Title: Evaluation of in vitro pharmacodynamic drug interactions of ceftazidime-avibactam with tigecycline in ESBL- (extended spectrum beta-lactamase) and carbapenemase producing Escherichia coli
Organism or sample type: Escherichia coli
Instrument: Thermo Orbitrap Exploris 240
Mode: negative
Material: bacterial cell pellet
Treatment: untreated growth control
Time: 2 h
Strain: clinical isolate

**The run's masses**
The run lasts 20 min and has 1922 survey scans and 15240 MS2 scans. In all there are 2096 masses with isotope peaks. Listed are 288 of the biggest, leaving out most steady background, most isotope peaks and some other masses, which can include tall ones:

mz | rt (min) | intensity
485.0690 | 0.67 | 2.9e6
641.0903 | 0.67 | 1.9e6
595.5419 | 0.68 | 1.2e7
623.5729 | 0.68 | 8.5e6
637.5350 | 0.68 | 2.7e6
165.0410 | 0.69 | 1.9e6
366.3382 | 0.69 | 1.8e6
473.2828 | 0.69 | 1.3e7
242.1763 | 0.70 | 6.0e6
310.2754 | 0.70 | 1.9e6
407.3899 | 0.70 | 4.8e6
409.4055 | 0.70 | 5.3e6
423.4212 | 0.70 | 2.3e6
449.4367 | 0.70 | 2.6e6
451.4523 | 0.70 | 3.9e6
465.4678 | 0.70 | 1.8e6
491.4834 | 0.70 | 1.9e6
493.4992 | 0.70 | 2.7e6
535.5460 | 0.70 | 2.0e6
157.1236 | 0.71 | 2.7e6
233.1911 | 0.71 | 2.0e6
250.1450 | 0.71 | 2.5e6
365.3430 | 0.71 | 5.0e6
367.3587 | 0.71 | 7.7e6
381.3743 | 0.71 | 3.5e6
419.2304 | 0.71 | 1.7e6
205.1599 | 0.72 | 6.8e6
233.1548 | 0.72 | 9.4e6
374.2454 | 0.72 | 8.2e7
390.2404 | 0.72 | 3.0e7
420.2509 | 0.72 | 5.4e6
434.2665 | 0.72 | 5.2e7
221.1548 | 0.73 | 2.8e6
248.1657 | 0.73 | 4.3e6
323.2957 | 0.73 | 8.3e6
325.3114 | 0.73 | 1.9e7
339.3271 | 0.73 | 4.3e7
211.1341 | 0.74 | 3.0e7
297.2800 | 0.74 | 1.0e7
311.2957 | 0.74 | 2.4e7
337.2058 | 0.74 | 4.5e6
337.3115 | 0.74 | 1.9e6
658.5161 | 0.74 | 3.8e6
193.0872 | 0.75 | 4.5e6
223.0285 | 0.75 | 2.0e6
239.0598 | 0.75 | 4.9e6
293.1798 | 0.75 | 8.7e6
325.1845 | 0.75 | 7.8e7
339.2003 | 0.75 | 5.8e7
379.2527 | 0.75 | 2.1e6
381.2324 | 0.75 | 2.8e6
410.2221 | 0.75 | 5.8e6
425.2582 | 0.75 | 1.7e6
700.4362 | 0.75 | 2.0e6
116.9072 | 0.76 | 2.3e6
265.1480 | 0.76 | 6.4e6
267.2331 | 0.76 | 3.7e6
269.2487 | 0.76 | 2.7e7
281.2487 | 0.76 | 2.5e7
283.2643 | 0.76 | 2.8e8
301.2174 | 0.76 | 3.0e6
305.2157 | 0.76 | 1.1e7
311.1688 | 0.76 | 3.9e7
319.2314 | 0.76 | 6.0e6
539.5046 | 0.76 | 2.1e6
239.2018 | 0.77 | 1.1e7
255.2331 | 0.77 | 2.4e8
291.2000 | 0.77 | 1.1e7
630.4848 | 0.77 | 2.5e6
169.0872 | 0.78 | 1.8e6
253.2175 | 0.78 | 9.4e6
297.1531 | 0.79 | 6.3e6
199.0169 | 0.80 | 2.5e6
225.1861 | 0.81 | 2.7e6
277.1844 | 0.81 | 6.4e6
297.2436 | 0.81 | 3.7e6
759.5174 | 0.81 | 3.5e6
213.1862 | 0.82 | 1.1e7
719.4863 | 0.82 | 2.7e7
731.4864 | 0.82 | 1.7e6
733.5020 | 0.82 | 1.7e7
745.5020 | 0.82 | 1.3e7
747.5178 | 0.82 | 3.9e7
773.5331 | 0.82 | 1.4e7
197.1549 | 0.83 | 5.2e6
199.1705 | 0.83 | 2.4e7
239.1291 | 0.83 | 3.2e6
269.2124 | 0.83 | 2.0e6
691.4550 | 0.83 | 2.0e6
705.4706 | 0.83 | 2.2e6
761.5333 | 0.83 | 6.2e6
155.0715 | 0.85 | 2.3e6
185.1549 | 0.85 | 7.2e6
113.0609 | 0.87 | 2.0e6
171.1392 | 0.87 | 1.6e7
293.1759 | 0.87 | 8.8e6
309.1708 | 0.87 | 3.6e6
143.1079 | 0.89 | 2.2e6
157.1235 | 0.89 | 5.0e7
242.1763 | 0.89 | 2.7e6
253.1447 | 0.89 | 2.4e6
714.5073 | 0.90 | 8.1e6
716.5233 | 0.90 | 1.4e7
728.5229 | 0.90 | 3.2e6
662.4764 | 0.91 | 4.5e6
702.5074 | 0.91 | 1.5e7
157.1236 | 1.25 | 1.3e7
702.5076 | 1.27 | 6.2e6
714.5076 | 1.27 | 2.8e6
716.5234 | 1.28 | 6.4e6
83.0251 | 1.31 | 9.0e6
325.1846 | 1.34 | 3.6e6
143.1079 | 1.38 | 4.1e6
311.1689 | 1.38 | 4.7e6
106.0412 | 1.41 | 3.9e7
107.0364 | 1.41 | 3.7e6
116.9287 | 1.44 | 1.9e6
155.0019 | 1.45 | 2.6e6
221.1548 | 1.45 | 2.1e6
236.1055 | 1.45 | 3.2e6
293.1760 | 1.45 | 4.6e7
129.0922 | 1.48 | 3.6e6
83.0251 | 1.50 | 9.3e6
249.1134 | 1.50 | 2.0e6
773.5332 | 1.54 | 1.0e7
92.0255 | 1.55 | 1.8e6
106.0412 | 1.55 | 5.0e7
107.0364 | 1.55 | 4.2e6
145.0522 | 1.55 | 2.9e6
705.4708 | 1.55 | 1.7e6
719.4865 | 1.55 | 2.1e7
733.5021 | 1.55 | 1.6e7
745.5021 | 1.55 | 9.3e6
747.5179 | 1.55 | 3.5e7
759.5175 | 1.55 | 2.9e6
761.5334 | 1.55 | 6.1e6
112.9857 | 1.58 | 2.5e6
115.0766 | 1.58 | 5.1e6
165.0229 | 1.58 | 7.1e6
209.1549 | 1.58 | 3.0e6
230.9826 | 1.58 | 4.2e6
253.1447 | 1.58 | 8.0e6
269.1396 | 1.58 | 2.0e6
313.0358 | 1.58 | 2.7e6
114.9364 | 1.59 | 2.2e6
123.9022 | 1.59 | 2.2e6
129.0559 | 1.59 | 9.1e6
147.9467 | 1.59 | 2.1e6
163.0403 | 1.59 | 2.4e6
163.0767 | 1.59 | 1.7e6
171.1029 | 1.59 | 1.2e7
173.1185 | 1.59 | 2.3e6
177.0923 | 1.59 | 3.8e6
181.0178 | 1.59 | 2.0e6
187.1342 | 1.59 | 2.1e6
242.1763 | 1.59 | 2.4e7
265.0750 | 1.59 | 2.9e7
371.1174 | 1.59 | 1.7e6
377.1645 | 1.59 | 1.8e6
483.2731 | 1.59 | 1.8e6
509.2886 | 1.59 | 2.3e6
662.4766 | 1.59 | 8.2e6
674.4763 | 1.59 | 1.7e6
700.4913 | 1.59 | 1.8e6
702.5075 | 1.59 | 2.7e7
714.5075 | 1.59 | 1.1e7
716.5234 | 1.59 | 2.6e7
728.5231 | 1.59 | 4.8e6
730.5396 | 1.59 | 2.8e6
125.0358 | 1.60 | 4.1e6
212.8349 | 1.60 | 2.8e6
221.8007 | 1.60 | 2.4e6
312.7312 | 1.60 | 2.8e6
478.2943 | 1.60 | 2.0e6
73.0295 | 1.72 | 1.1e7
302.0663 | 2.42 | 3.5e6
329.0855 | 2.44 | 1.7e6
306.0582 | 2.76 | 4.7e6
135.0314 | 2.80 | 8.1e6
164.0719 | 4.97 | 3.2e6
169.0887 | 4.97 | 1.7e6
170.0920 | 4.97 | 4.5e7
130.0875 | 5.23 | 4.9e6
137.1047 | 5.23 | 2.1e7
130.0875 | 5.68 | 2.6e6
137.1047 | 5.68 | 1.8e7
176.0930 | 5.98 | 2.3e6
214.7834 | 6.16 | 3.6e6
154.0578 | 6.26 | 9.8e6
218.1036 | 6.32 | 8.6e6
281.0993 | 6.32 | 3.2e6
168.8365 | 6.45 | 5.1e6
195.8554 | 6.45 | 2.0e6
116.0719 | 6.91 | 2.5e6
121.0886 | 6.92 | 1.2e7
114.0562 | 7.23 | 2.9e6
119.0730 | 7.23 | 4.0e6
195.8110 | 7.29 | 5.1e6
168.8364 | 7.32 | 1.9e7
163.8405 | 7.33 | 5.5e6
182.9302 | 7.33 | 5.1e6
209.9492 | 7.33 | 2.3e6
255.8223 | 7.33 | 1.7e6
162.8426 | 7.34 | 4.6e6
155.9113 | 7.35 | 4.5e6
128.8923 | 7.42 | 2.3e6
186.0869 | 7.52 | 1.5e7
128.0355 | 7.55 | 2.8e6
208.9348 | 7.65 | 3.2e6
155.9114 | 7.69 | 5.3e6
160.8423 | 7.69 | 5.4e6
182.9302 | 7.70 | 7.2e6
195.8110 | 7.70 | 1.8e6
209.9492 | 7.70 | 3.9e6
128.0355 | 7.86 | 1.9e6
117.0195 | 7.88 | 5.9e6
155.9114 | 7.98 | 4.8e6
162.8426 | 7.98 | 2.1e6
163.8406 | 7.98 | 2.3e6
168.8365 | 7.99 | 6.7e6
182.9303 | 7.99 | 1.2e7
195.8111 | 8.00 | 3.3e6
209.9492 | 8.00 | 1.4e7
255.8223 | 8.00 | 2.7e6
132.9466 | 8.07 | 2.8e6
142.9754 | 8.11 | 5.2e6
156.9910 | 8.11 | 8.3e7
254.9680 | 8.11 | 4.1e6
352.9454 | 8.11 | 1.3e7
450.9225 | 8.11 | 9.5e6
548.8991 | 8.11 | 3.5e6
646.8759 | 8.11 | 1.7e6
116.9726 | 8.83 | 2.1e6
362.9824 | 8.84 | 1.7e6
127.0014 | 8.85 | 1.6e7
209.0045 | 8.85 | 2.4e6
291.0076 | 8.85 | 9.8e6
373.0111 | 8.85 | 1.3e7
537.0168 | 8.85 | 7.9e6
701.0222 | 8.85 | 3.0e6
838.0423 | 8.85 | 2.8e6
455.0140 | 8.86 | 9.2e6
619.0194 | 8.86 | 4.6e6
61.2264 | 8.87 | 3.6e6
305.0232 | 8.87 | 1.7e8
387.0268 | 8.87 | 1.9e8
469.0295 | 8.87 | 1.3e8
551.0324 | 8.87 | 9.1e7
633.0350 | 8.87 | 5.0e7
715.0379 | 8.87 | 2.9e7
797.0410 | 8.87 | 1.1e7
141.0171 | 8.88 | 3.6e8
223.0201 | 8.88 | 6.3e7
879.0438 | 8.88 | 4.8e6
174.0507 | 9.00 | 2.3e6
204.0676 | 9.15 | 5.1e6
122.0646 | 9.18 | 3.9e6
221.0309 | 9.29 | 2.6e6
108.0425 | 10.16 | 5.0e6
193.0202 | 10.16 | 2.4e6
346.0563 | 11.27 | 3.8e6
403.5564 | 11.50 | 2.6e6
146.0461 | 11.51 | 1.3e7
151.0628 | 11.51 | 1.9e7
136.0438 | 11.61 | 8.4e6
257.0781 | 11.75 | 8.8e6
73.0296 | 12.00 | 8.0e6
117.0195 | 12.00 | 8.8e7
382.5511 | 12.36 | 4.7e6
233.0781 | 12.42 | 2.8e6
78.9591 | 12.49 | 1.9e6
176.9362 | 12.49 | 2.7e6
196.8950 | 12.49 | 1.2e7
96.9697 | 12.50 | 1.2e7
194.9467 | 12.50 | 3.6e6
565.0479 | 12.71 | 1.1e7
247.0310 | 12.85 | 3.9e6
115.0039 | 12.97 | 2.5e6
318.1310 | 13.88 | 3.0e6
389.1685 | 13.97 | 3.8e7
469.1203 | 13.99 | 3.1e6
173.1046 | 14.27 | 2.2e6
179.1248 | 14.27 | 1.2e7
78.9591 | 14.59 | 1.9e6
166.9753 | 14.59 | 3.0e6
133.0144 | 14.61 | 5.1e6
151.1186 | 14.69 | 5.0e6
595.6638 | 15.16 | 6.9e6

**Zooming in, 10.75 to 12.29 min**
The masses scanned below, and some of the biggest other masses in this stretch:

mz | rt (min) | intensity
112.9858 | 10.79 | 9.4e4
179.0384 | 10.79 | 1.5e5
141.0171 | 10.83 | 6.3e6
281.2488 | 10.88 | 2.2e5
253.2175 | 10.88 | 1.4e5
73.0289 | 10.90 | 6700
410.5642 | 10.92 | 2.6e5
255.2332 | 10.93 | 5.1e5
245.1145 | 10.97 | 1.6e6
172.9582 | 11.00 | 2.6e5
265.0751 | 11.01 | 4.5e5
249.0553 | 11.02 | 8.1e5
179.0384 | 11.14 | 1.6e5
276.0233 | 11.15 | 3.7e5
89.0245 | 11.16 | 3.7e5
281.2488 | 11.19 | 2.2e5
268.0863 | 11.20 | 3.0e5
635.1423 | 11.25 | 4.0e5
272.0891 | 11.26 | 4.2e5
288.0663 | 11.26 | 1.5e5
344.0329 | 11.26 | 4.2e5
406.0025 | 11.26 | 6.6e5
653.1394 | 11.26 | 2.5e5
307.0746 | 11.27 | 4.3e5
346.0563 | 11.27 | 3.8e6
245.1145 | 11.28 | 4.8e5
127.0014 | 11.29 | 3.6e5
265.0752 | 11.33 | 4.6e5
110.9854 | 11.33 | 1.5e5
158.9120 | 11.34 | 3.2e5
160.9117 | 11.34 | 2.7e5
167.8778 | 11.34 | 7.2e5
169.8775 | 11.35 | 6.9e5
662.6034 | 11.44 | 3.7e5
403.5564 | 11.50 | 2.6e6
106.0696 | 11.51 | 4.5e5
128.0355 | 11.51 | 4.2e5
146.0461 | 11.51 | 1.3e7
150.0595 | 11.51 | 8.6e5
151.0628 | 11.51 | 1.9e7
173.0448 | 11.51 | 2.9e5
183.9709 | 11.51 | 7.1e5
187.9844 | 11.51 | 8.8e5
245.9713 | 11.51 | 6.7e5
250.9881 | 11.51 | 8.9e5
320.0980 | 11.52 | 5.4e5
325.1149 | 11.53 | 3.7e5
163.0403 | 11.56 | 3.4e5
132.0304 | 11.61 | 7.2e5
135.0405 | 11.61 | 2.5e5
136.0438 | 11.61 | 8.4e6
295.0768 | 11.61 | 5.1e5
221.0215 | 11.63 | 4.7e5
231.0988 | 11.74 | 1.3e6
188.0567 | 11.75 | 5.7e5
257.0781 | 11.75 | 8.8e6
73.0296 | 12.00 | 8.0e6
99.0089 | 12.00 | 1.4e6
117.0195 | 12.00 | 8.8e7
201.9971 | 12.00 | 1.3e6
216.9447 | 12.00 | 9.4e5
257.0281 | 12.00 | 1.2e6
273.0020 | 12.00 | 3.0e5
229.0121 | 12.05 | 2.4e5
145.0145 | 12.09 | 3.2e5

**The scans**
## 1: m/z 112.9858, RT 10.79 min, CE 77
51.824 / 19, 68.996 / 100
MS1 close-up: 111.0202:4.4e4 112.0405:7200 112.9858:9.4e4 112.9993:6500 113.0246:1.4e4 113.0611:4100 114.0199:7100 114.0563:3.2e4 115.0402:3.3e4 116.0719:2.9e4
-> Likely Trifluoroacetic acid, O=C(O)C(F)(F)F (C2HF3O2, [M-H]-). A better scan would help confirm this.
Structure candidates for C2HF3O2 [M-H]-, most likely first: 0.77 Trifluoroacetic acid, O=C(O)C(F)(F)F; 0.23 not listed
Assigned peaks: 68.996 = CF3- (CO2 lost)

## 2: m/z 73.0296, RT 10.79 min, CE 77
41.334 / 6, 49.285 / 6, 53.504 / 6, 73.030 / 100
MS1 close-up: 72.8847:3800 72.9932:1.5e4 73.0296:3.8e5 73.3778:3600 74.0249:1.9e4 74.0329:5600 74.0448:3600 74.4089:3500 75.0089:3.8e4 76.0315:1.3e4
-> Ion formula C3H5O2-; adduct and structure open. A better scan would help confirm this.

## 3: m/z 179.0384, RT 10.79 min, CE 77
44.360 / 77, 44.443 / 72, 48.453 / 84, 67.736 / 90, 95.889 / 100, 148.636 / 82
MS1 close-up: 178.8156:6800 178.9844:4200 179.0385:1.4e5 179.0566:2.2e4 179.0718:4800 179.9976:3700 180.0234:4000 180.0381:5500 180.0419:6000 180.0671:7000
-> Ion formula probably C6H11O4S-. This ion alone may not settle the call. Much of the strong signal is not assigned to this ion.

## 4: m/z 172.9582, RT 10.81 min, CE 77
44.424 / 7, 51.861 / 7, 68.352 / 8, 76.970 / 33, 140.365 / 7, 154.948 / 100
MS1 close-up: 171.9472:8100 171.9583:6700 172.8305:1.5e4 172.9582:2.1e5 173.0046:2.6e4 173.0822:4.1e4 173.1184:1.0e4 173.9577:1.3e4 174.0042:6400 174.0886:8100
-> Reads as inorganic or metal-containing ion. A better scan would help confirm this.

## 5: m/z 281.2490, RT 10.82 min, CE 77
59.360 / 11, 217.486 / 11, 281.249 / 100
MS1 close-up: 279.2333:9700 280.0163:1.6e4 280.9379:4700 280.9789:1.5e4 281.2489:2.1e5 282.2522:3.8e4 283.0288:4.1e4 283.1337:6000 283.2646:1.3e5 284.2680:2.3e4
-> Ion formula C18H33O2-; adduct and structure open. A better scan would help confirm this.

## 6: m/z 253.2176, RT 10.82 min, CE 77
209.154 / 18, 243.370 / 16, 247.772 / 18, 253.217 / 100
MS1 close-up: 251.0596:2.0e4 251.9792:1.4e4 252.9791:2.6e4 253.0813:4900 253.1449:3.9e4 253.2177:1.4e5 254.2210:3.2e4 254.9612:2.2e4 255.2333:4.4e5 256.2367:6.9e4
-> Ion formula C16H29O2-; adduct and structure open. A better scan would help confirm this.

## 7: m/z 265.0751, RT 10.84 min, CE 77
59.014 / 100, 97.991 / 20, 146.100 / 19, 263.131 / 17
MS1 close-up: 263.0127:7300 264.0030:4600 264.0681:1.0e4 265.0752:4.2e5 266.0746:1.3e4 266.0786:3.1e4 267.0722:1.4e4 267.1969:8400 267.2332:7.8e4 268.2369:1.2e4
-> Ion C10H17O6S-, likely [M-H]- of C10H18O6S; structure open. A better scan would help confirm this.
Assigned peaks: 59.014 = C2H3O2-

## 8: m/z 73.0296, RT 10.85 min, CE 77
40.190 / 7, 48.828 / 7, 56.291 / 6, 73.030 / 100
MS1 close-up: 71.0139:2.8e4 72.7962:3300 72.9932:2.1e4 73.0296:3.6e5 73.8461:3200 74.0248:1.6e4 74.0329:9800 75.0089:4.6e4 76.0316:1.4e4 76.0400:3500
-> Ion formula C3H5O2-; adduct and structure open. A better scan would help confirm this.

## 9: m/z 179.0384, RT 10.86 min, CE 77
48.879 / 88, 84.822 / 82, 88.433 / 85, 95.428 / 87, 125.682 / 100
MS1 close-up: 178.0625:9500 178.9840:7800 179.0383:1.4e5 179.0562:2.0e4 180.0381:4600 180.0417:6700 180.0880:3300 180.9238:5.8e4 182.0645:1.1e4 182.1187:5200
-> Ion formula probably C6H11O4S-. This ion alone may not settle the call. Much of the strong signal is not assigned to this ion.

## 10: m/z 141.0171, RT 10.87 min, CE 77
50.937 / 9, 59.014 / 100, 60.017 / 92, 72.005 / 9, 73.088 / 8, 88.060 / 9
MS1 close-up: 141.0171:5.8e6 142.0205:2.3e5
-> Ion formula probably C4H6NaO4-. This ion alone may not settle the call.
Assigned peaks: 59.014 = C2H3O2- (C2H3NaO2 lost)

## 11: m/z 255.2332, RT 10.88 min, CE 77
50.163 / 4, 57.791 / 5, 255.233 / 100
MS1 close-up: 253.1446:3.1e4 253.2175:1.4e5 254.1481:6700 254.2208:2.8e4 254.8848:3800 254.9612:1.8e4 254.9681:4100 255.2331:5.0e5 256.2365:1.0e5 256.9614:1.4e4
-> Ion formula C16H31O2-; adduct and structure open. A better scan would help confirm this.

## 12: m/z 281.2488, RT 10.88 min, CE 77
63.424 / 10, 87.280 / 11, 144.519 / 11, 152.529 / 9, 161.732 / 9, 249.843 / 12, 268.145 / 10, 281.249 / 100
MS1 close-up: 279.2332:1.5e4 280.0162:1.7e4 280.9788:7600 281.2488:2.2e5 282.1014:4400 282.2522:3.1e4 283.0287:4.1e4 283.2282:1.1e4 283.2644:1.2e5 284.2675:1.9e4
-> Ion formula C18H33O2-; adduct and structure open. A better scan would help confirm this.

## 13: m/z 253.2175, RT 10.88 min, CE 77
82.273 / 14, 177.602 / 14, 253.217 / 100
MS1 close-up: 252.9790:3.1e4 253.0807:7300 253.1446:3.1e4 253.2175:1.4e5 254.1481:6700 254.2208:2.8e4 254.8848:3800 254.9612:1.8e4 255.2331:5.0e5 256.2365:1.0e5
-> Ion formula C16H29O2-; adduct and structure open. A better scan would help confirm this.

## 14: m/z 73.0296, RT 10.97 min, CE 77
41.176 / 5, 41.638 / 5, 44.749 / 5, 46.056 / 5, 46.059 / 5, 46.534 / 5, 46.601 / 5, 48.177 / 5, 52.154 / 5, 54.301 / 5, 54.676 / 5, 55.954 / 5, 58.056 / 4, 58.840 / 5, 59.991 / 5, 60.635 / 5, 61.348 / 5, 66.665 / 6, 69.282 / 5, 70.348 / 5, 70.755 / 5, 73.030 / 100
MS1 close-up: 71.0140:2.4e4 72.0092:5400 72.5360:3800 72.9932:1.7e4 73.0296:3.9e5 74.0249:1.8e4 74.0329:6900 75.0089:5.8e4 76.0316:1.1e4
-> Ion formula probably C3H5O2-.

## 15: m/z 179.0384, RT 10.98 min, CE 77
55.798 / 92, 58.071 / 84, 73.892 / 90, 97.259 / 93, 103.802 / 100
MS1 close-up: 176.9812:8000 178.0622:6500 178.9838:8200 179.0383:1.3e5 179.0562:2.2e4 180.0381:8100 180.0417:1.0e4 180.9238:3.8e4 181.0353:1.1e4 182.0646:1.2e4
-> Ion formula probably C6H11O4S-. This ion alone may not settle the call. Much of the strong signal is not assigned to this ion.

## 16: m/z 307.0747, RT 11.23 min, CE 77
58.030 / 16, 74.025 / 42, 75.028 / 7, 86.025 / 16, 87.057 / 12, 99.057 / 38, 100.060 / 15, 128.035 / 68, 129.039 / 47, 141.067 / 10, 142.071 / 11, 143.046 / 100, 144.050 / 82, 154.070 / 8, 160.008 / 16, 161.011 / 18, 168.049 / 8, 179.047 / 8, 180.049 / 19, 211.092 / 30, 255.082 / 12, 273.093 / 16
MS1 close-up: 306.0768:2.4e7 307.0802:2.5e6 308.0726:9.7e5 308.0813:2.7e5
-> No confident match or formula. The spectrum may be mixed.

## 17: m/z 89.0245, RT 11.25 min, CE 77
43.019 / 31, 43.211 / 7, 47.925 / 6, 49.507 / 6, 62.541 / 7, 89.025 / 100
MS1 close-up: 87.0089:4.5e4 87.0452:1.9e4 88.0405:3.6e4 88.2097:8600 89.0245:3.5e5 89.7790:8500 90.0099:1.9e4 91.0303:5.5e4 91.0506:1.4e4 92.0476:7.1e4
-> Ion formula C3H5O3-; adduct and structure open. A better scan would help confirm this.
Assigned peaks: 43.019 = C2H3O- (CH2O2 lost); 89.025 = C3H5O3- (precursor)

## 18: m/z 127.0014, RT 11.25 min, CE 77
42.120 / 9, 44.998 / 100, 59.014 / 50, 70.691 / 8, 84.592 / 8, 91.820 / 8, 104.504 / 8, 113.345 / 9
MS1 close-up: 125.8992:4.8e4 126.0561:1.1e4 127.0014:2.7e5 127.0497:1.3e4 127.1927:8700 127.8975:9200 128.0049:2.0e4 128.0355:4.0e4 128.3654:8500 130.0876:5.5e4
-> Reads as salt cluster ion (C3H4O4Na-).

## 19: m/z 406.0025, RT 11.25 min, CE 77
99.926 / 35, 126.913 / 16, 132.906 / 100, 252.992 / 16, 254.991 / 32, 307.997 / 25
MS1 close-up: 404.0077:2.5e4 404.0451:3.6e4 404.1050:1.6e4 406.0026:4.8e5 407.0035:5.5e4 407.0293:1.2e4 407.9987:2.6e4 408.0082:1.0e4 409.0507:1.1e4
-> Reads as inorganic or metal-containing ion.

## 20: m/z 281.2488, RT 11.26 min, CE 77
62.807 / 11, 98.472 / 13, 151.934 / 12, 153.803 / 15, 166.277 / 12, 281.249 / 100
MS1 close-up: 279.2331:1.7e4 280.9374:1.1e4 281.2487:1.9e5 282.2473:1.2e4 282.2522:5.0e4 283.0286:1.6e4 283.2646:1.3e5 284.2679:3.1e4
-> Ion formula probably C18H33O2-. A better scan would help confirm this.

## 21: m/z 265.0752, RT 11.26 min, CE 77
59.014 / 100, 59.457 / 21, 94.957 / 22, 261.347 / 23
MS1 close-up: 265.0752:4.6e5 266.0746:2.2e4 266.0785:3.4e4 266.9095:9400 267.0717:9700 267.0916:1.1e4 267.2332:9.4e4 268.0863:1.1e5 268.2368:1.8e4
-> Ion formula C10H17O6S-; adduct and structure open. A better scan would help confirm this.
Assigned peaks: 59.014 = C2H3O2-

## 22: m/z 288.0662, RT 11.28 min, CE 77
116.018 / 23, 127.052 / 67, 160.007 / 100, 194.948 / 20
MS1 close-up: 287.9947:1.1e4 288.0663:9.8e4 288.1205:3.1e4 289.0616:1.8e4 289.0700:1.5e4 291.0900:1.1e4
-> Ion formula probably C10H14N3O5S-. Class: Carboxylic acids and derivatives.
Assigned peaks: 116.018 = C4H6NOS-; 127.052 = C5H7N2O2-; 160.007 = C5H6NO3S-

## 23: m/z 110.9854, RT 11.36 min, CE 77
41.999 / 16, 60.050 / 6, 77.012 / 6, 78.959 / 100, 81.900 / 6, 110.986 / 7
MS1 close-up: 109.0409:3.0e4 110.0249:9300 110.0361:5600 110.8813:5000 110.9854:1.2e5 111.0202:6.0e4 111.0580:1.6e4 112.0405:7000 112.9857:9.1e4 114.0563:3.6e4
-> Ion CH4O4P-, likely [M-H]- of CH5O4P; structure open.
Structure candidates for CH5O4P [M-H]-, most likely first: 0.41 Methyl dihydrogen phosphate, COP(=O)(O)O; 0.23 (Hydroxymethyl)phosphonic acid, O=P(O)(O)CO; 0.36 not listed
Assigned peaks: 78.959 = O3P- (CH4O lost); 110.986 = CH4O4P- (precursor)

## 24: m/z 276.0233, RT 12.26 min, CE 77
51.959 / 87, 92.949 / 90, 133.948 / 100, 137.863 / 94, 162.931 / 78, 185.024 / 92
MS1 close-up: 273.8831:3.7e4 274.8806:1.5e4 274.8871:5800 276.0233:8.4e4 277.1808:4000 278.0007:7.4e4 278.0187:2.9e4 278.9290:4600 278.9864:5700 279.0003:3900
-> Reads as inorganic or metal-containing ion.

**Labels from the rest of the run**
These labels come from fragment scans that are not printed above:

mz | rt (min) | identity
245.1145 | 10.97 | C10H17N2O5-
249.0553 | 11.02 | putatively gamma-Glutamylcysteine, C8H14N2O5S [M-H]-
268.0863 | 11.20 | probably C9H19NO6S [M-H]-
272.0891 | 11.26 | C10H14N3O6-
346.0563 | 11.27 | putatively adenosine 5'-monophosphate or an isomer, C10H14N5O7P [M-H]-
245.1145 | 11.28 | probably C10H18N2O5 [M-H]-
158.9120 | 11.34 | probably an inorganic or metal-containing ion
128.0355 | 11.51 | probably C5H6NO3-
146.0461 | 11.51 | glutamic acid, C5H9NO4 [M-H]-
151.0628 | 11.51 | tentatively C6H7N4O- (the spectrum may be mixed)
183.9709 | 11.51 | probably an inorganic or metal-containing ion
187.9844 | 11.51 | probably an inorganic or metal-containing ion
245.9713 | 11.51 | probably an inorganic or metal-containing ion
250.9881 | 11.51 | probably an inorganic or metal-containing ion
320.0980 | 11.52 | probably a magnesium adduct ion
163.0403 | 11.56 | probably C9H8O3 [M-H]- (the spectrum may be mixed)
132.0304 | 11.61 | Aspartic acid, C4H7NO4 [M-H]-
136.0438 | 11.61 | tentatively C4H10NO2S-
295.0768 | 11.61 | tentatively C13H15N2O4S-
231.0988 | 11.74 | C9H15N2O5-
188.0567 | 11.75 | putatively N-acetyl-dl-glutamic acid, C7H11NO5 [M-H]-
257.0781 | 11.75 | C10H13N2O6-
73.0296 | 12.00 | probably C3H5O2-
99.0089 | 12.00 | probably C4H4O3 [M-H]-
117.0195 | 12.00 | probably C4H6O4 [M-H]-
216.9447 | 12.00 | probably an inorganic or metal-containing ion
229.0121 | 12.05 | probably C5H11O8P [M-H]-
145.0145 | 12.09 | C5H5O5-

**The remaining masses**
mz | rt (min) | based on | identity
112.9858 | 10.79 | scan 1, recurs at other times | likely Trifluoroacetic acid, C2HF3O2 [M-H]-, usually a lab contaminant (perhaps background, or a peak's tail)
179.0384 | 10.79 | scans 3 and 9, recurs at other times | tentatively C6H11O4S- (the spectrum may be mixed) (perhaps background, or a peak's tail)
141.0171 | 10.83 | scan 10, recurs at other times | tentatively C4H6NaO4- (perhaps background, or a peak's tail)
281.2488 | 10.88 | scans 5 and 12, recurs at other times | probably C18H33O2- (perhaps background, or a peak's tail)
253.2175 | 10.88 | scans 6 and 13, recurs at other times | probably C16H29O2- (perhaps background, or a peak's tail)
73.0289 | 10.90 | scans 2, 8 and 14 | probably C3H5O2-
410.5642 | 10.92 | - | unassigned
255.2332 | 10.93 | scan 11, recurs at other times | probably C16H31O2- (perhaps background, or a peak's tail)
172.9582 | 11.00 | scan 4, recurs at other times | probably an inorganic or metal-containing ion (perhaps background, or a peak's tail)
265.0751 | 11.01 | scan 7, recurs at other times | probably C10H18O6S [M-H]- (perhaps background, or a peak's tail)
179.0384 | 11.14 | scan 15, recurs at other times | tentatively C6H11O4S- (the spectrum may be mixed) (perhaps background, or a peak's tail)
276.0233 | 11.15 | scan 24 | probably an inorganic or metal-containing ion
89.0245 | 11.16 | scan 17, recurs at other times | probably C3H5O3- (perhaps background, or a peak's tail)
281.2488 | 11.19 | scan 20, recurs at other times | tentatively C18H33O2- (perhaps background, or a peak's tail)
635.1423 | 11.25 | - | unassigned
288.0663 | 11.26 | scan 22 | tentatively C10H14N3O5S-
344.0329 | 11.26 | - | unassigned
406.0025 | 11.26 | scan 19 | probably an inorganic or metal-containing ion
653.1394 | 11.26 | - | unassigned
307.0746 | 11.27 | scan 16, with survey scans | probably an isotope peak of 306.0768
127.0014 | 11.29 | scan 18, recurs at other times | probably a salt cluster ion (perhaps background, or a peak's tail)
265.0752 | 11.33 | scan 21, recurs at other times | probably C10H17O6S- (perhaps background, or a peak's tail)
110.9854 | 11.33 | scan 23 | probably CH5O4P [M-H]-
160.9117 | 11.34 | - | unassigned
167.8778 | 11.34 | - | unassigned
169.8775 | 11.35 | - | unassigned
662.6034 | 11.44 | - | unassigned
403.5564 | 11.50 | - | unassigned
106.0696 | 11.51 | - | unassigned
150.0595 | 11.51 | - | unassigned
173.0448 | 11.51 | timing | probably [M+Na-2H]- of the molecule that gives 151.0628 (tentatively C6H8N4O)
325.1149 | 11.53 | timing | probably [2M+Na-2H]- of the molecule that gives 151.0628 (tentatively C6H8N4O)
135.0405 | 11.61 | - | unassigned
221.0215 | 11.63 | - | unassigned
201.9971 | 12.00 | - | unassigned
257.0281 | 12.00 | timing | probably [2M+Na-2H]- of the molecule that gives 117.0195 (C4H6O4)
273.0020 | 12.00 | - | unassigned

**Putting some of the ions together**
- At 11.51 min, 3 masses probably come from one molecule, C6H8N4O: 151.0628 [M-H]-, 173.0448 [M+Na-2H]- and 325.1149 [2M+Na-2H]-.
- At 12.00 min, 2 masses probably come from one molecule, C4H6O4: 117.0195 [M-H]- and 257.0281 [2M+Na-2H]-.